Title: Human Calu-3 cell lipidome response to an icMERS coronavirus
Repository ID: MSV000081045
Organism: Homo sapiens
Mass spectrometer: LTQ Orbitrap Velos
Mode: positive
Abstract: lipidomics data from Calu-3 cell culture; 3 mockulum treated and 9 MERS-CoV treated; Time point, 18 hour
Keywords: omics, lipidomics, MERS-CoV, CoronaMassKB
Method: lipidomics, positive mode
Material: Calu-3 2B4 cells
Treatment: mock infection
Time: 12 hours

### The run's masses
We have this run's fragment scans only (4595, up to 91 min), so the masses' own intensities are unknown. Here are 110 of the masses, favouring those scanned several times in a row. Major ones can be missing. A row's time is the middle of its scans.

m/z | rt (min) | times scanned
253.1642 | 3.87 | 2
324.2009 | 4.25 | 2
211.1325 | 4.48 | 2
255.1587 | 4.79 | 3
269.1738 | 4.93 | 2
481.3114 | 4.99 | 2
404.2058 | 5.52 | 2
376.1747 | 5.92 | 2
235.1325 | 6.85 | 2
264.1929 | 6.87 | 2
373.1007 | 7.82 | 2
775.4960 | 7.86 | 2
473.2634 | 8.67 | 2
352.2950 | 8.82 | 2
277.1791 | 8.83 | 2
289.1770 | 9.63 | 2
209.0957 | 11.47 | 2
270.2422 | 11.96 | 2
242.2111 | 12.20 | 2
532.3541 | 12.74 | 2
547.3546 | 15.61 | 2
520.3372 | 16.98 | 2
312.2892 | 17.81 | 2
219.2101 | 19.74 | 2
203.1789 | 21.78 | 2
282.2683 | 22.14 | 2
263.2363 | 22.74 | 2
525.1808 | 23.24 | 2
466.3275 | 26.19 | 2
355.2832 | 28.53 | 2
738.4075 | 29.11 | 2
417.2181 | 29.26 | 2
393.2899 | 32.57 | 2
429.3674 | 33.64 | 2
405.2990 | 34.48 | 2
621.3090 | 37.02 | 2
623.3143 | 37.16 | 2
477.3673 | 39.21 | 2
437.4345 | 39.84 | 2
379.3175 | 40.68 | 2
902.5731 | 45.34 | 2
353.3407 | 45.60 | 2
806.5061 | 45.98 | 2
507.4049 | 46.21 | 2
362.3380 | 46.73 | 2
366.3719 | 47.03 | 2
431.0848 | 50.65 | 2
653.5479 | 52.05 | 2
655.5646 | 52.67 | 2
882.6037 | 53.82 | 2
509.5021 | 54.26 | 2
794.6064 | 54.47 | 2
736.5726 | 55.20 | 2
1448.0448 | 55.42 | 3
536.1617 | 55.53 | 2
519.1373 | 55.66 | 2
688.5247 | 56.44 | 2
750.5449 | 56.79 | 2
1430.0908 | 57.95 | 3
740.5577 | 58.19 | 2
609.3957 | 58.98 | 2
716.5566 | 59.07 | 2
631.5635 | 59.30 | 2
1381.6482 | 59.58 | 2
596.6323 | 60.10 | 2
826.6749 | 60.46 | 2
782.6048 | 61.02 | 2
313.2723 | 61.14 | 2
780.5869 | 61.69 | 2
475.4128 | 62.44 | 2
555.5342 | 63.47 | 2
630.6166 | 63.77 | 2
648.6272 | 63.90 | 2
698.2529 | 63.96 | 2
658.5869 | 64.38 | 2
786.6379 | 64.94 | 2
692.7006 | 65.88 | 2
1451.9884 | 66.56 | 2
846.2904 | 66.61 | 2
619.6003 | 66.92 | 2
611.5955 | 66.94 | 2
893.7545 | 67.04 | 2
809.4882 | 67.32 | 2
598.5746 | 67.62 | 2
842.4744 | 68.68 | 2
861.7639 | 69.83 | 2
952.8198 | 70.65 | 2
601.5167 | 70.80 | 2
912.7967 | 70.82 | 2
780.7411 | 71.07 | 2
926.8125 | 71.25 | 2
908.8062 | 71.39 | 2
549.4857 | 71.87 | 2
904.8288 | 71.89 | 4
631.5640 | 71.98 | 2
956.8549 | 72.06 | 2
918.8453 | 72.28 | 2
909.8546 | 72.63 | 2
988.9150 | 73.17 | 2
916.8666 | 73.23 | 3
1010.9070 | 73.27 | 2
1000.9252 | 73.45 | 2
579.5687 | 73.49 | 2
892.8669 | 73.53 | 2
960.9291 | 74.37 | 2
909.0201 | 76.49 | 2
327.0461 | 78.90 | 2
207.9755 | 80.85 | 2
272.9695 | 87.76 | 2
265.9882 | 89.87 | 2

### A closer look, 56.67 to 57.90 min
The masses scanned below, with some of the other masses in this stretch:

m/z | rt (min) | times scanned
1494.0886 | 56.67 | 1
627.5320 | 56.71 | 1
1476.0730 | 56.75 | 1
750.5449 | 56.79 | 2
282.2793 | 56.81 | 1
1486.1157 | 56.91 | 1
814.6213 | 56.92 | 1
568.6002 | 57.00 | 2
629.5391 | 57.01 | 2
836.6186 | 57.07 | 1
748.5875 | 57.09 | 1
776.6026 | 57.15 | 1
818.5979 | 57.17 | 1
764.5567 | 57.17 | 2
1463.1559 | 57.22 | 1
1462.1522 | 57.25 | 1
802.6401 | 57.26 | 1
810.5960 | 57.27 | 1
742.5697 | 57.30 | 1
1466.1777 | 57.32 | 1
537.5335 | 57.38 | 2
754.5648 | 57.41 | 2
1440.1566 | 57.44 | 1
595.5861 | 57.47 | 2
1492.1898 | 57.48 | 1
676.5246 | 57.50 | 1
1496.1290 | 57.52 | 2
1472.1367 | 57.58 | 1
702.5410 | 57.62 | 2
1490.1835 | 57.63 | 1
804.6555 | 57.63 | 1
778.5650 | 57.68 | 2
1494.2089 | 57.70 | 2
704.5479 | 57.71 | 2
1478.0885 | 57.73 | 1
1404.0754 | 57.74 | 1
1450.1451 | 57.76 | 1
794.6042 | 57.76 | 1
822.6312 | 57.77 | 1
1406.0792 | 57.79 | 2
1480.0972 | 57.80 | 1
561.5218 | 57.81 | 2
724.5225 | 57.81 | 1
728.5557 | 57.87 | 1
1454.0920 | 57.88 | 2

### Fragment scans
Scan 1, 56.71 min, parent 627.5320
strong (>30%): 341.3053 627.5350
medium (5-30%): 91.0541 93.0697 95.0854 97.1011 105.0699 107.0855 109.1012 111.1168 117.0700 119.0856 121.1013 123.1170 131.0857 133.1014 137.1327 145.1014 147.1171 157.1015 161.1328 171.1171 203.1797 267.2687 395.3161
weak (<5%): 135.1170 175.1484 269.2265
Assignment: Ion C41H71O4+, likely [M+H-H2O]+ of C41H72O5; structure open. Estimated probability 0.95. Class: Glycerolipids.
Peaks:
627.5350 = C41H71O4+ precursor
395.3161 = C24H43O4+
341.3053 = C21H41O3+
267.2687 = C18H35O+
203.1797 = C15H23+
175.1484 = C13H19+
171.1171 = C13H15+
161.1328 = C12H17+
157.1015 = C12H13+
147.1171 = C11H15+
145.1014 = C11H13+
137.1327 = C10H17+
135.1170 = C10H15+
133.1014 = C10H13+
131.0857 = C10H11+
123.1170 = C9H15+
121.1013 = C9H13+
119.0856 = C9H11+
117.0700 = C9H9+
111.1168 = C8H15+
109.1012 = C8H13+
107.0855 = C8H11+
105.0699 = C8H9+
97.1011 = C7H13+
95.0854 = C7H11+
93.0697 = C7H9+
91.0541 = C7H7+

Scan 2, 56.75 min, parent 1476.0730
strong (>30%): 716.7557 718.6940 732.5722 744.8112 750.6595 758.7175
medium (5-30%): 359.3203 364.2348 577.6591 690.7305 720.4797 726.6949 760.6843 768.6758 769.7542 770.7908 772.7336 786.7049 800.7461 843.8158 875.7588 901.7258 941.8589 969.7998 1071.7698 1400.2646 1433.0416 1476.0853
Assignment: Ion formula probably C84H153N2O14P2+. This ion alone may not settle the call. Some main peaks are unassigned, so the spectrum may be mixed.

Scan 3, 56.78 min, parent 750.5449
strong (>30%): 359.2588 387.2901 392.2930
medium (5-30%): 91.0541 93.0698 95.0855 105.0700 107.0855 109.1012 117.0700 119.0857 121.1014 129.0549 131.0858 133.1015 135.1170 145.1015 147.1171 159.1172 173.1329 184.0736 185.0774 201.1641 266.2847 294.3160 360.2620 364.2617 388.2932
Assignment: Composition C43H77NO7P+; not identified further. Estimated probability 1.00. Class: Glycerophospholipids.
Peaks:
392.2930 = C20H43NO4P+
387.2901 = C25H39O3+
364.2617 = C18H39NO4P+
359.2588 = C23H35O3+
294.3160 = C20H40N+
266.2847 = C18H36N+
201.1641 = C15H21+
184.0736 = C5H15NO4P+
173.1329 = C13H17+
159.1172 = C12H15+
147.1171 = C11H15+
145.1015 = C11H13+
135.1170 = C10H15+
133.1015 = C10H13+
131.0858 = C10H11+
129.0549 = C6H9O3+
121.1014 = C9H13+
119.0857 = C9H11+
117.0700 = C9H9+
109.1012 = C8H13+
107.0855 = C8H11+
105.0700 = C8H9+
95.0855 = C7H11+
93.0698 = C7H9+
91.0541 = C7H7+

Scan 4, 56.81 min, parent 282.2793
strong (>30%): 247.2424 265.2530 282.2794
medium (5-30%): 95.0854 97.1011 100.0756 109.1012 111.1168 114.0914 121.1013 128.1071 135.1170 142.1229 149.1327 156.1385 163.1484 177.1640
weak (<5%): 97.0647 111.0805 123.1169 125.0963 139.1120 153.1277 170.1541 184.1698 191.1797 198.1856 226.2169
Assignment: A weak lead: FA 18:1 amide, C18H35NO, [M+H]+. Estimated probability 0.61.
Peaks:
282.2794 = C18H36NO+ precursor
265.2530 = C18H33O+ (loss of NH3)
247.2424 = C18H31+ (loss of H2O + NH3)
226.2169 = C14H28NO+ (loss of C4H8)
198.1856 = C12H24NO+ (loss of C6H12)
184.1698 = C11H22NO+ (loss of C7H14)
170.1541 = C10H20NO+ (loss of C8H16)
156.1385 = C9H18NO+ (loss of C9H18)
153.1277 = C10H17O+ (loss of C8H19N)
149.1327 = C11H17+
142.1229 = C8H16NO+ (loss of C10H20)
139.1120 = C9H15O+ (loss of C9H21N)
135.1170 = C10H15+
128.1071 = C7H14NO+ (loss of C11H22)
125.0963 = C8H13O+ (loss of C10H23N)
123.1169 = C9H15+ (loss of C9H21NO)
121.1013 = C9H13+
114.0914 = C6H12NO+ (loss of C12H24)
111.1168 = C8H15+ (loss of C10H21NO)
111.0805 = C7H11O+ (loss of C11H25N)
109.1012 = C8H13+ (loss of C10H23NO)
100.0756 = C5H10NO+ (loss of C13H26)
97.1011 = C7H13+ (loss of C11H23NO)
97.0647 = C6H9O+ (loss of C12H27N)
95.0854 = C7H11+ (loss of C11H25NO)

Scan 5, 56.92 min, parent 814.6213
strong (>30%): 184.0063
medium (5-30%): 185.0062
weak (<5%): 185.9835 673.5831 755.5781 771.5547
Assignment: Ion formula probably C46H87NO8P+. The selected precursor is its M+2 isotope peak.

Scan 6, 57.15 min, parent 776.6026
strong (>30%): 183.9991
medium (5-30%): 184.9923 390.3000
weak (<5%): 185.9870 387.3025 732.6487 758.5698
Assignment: Ion formula probably C46H82NO8+. This scan alone may not settle the call.

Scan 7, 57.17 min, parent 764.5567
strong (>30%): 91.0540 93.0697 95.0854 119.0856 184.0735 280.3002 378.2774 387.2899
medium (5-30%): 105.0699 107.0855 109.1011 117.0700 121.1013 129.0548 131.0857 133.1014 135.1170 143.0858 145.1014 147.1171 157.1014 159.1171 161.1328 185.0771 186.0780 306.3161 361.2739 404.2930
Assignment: Ion formula probably C44H79NO7P+. Estimated probability 0.80. Class: Glycerophospholipids.
Peaks:
404.2930 = C21H43NO4P+
387.2899 = C25H39O3+
378.2774 = C19H41NO4P+
361.2739 = C23H37O3+
306.3161 = C21H40N+
280.3002 = C19H38N+
184.0735 = C5H15NO4P+
161.1328 = C12H17+
159.1171 = C12H15+
157.1014 = C12H13+
147.1171 = C11H15+
145.1014 = C11H13+
143.0858 = C11H11+
135.1170 = C10H15+
133.1014 = C10H13+
131.0857 = C10H11+
129.0548 = C6H9O3+
121.1013 = C9H13+
119.0856 = C9H11+
117.0700 = C9H9+
109.1011 = C8H13+
107.0855 = C8H11+
105.0699 = C8H9+
95.0854 = C7H11+
93.0697 = C7H9+
91.0540 = C7H7+

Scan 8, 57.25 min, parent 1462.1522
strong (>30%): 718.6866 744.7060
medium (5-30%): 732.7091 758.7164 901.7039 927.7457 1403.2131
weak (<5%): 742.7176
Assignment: Composition C80H164N2NaO14P2+; not identified further. This ion alone may not settle the call. Some main peaks are unassigned, so the spectrum may be mixed.

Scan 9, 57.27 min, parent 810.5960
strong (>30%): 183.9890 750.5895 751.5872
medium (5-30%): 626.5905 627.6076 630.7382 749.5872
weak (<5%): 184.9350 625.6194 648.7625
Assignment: Ion formula probably C46H85NO8P+.

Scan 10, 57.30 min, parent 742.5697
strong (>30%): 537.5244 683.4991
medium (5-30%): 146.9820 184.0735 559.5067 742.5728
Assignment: Ion C40H82NNaO7P+, likely [M+Na]+ of C40H82NO7P; structure open. Estimated probability 0.95. Class: Glycerophospholipids.
Peaks:
742.5728 = C40H82NNaO7P+ precursor
683.4991 = C37H73NaO7P+ (loss of C3H9N)
537.5244 = C35H69O3+
146.9820 = C2H5NaO4P+

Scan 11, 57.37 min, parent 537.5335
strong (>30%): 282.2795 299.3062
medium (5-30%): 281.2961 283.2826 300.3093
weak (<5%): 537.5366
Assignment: Tentatively N-[2-(hexadecanoylamino)ethyl]hexadecanamide, CCCCCCCCCCCCCCCC(=O)NCCNC(=O)CCCCCCCCCCCCCCC or a related isomer (C34H68N2O2, [M+H]+). Estimated probability 0.68. Class: Fatty Acyls.
Peaks:
537.5366 = C34H69N2O2+ precursor
299.3062 = C18H39N2O+
282.2795 = C18H36NO+
281.2961 = C18H37N2+

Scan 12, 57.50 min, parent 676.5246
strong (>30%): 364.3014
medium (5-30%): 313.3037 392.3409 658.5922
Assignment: Likely the lipid PE O-32:1 (C37H74NO7P, [M+H]+). This scan alone may not settle the call. Estimated probability 0.89.
Peaks:
364.3014 = C26H38N+

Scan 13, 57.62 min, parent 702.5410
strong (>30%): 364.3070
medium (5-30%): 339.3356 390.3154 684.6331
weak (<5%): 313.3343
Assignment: Ion formula probably C39H77NO7P+.

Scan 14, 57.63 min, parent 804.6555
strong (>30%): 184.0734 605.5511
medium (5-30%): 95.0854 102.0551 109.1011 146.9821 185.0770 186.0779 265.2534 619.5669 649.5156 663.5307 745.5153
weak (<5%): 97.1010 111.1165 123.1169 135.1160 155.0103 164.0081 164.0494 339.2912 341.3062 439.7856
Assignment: Small ions: 109.1011 C8H13+, 102.0551 C4H8NO2+, 95.0854 C7H11+.

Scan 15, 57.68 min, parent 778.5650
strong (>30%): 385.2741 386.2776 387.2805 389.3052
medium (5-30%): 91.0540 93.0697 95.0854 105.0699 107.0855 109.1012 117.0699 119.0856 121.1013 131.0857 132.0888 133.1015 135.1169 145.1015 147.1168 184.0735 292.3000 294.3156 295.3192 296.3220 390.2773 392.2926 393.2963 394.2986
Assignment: Small ions: 147.1168 C11H15+, 145.1015 C11H13+, 135.1169 C10H15+, 133.1015 C10H13+, 131.0857 C10H11+, 121.1013 C9H13+, 119.0856 C9H11+, 117.0699 C9H9+, 109.1012 C8H13+, 107.0855 C8H11+, 105.0699 C8H9+, 95.0854 C7H11+, 93.0697 C7H9+, 91.0540 C7H7+.

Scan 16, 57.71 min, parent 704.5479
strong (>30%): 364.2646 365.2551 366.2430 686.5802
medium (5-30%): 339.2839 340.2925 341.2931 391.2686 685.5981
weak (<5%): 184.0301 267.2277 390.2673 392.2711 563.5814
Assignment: Ion formula probably C39H77NO7P+. The selected precursor is its M+2 isotope peak.

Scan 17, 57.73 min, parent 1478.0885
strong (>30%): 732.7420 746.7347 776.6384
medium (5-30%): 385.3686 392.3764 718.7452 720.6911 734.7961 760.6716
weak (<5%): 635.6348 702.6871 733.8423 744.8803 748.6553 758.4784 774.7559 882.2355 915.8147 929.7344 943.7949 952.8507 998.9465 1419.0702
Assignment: Ion formula probably C82H156N2NaO14P2+. This ion alone may not settle the call. Some main peaks are unassigned, so the spectrum may be mixed.

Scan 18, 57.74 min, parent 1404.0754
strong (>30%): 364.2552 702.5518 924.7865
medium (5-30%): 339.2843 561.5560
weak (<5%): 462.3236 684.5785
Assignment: Composition C78H153N2O14P2+; not identified further. This ion alone may not settle the call. Some main peaks are unassigned, so the spectrum may be mixed.

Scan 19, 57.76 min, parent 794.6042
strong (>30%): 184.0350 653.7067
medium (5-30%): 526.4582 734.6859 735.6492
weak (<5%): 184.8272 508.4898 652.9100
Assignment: Ion formula probably C46H85NO7P+. This scan alone may not settle the call.

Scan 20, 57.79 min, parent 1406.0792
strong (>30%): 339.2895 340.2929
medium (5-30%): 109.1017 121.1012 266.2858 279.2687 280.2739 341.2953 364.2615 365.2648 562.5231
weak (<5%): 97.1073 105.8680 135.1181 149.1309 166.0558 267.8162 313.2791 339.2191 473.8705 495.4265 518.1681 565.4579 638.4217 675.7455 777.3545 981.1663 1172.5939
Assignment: Small ions: 121.1012 C9H13+, 109.1017 C8H13+.

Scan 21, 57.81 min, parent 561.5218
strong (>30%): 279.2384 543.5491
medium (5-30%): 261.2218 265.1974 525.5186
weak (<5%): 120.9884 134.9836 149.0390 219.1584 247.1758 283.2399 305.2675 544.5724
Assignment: Ion formula probably C37H69O3+. This scan alone may not settle the call. Some main peaks are unassigned, so the spectrum may be mixed.

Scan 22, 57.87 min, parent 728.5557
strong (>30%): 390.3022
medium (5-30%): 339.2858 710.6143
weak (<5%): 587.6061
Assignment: Likely the lipid PE O-36:3 (C41H78NO7P, [M+H]+). Estimated probability 0.86.
Peaks:
390.3022 = C24H40NO3+

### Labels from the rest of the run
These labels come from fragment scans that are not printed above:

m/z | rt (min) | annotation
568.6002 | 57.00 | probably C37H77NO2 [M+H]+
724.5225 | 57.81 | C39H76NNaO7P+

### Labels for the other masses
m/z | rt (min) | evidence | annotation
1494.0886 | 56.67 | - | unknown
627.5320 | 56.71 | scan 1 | probably C41H72O5 [M+H-H2O]+
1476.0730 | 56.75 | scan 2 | tentatively C84H153N2O14P2+ (the spectrum may be mixed)
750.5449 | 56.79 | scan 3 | C43H77NO7P+
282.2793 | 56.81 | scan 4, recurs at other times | tentatively FA 18:1 amide, C18H35NO [M+H]+, usually a lab contaminant (perhaps background, or a peak's tail)
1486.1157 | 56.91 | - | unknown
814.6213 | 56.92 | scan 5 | perhaps an isotope peak of C46H87NO8P+
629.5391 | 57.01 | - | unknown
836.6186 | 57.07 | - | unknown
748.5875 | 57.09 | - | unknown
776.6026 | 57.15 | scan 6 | tentatively C46H82NO8+
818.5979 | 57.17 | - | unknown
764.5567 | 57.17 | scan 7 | tentatively C44H79NO7P+
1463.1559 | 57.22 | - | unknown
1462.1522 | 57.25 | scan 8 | probably C80H164N2NaO14P2+ (the spectrum may be mixed)
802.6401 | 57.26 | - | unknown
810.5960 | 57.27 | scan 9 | tentatively C46H85NO8P+
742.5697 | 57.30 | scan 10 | probably C40H82NO7P [M+Na]+
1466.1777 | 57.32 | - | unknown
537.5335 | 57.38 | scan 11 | tentatively N-[2-(hexadecanoylamino)ethyl]hexadecanamide or an isomer, C34H68N2O2 [M+H]+, usually a lab contaminant
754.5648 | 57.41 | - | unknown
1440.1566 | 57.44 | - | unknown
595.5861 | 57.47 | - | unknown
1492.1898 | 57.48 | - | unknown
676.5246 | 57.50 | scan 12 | likely PE O-32:1, C37H74NO7P [M+H]+
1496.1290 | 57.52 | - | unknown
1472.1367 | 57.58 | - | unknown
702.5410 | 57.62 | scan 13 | tentatively C39H77NO7P+
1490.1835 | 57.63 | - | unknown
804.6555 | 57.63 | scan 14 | unknown
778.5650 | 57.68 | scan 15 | unknown
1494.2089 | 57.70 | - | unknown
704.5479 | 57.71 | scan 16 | perhaps an isotope peak of C39H77NO7P+
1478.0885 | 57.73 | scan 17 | tentatively C82H156N2NaO14P2+ (the spectrum may be mixed)
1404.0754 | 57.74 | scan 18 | probably C78H153N2O14P2+ (the spectrum may be mixed)
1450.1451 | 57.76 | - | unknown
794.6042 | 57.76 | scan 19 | tentatively C46H85NO7P+
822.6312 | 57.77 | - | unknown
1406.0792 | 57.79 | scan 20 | unknown
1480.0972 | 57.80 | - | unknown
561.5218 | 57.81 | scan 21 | tentatively C37H69O3+ (the spectrum may be mixed)
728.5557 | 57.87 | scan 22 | likely PE O-36:3, C41H78NO7P [M+H]+
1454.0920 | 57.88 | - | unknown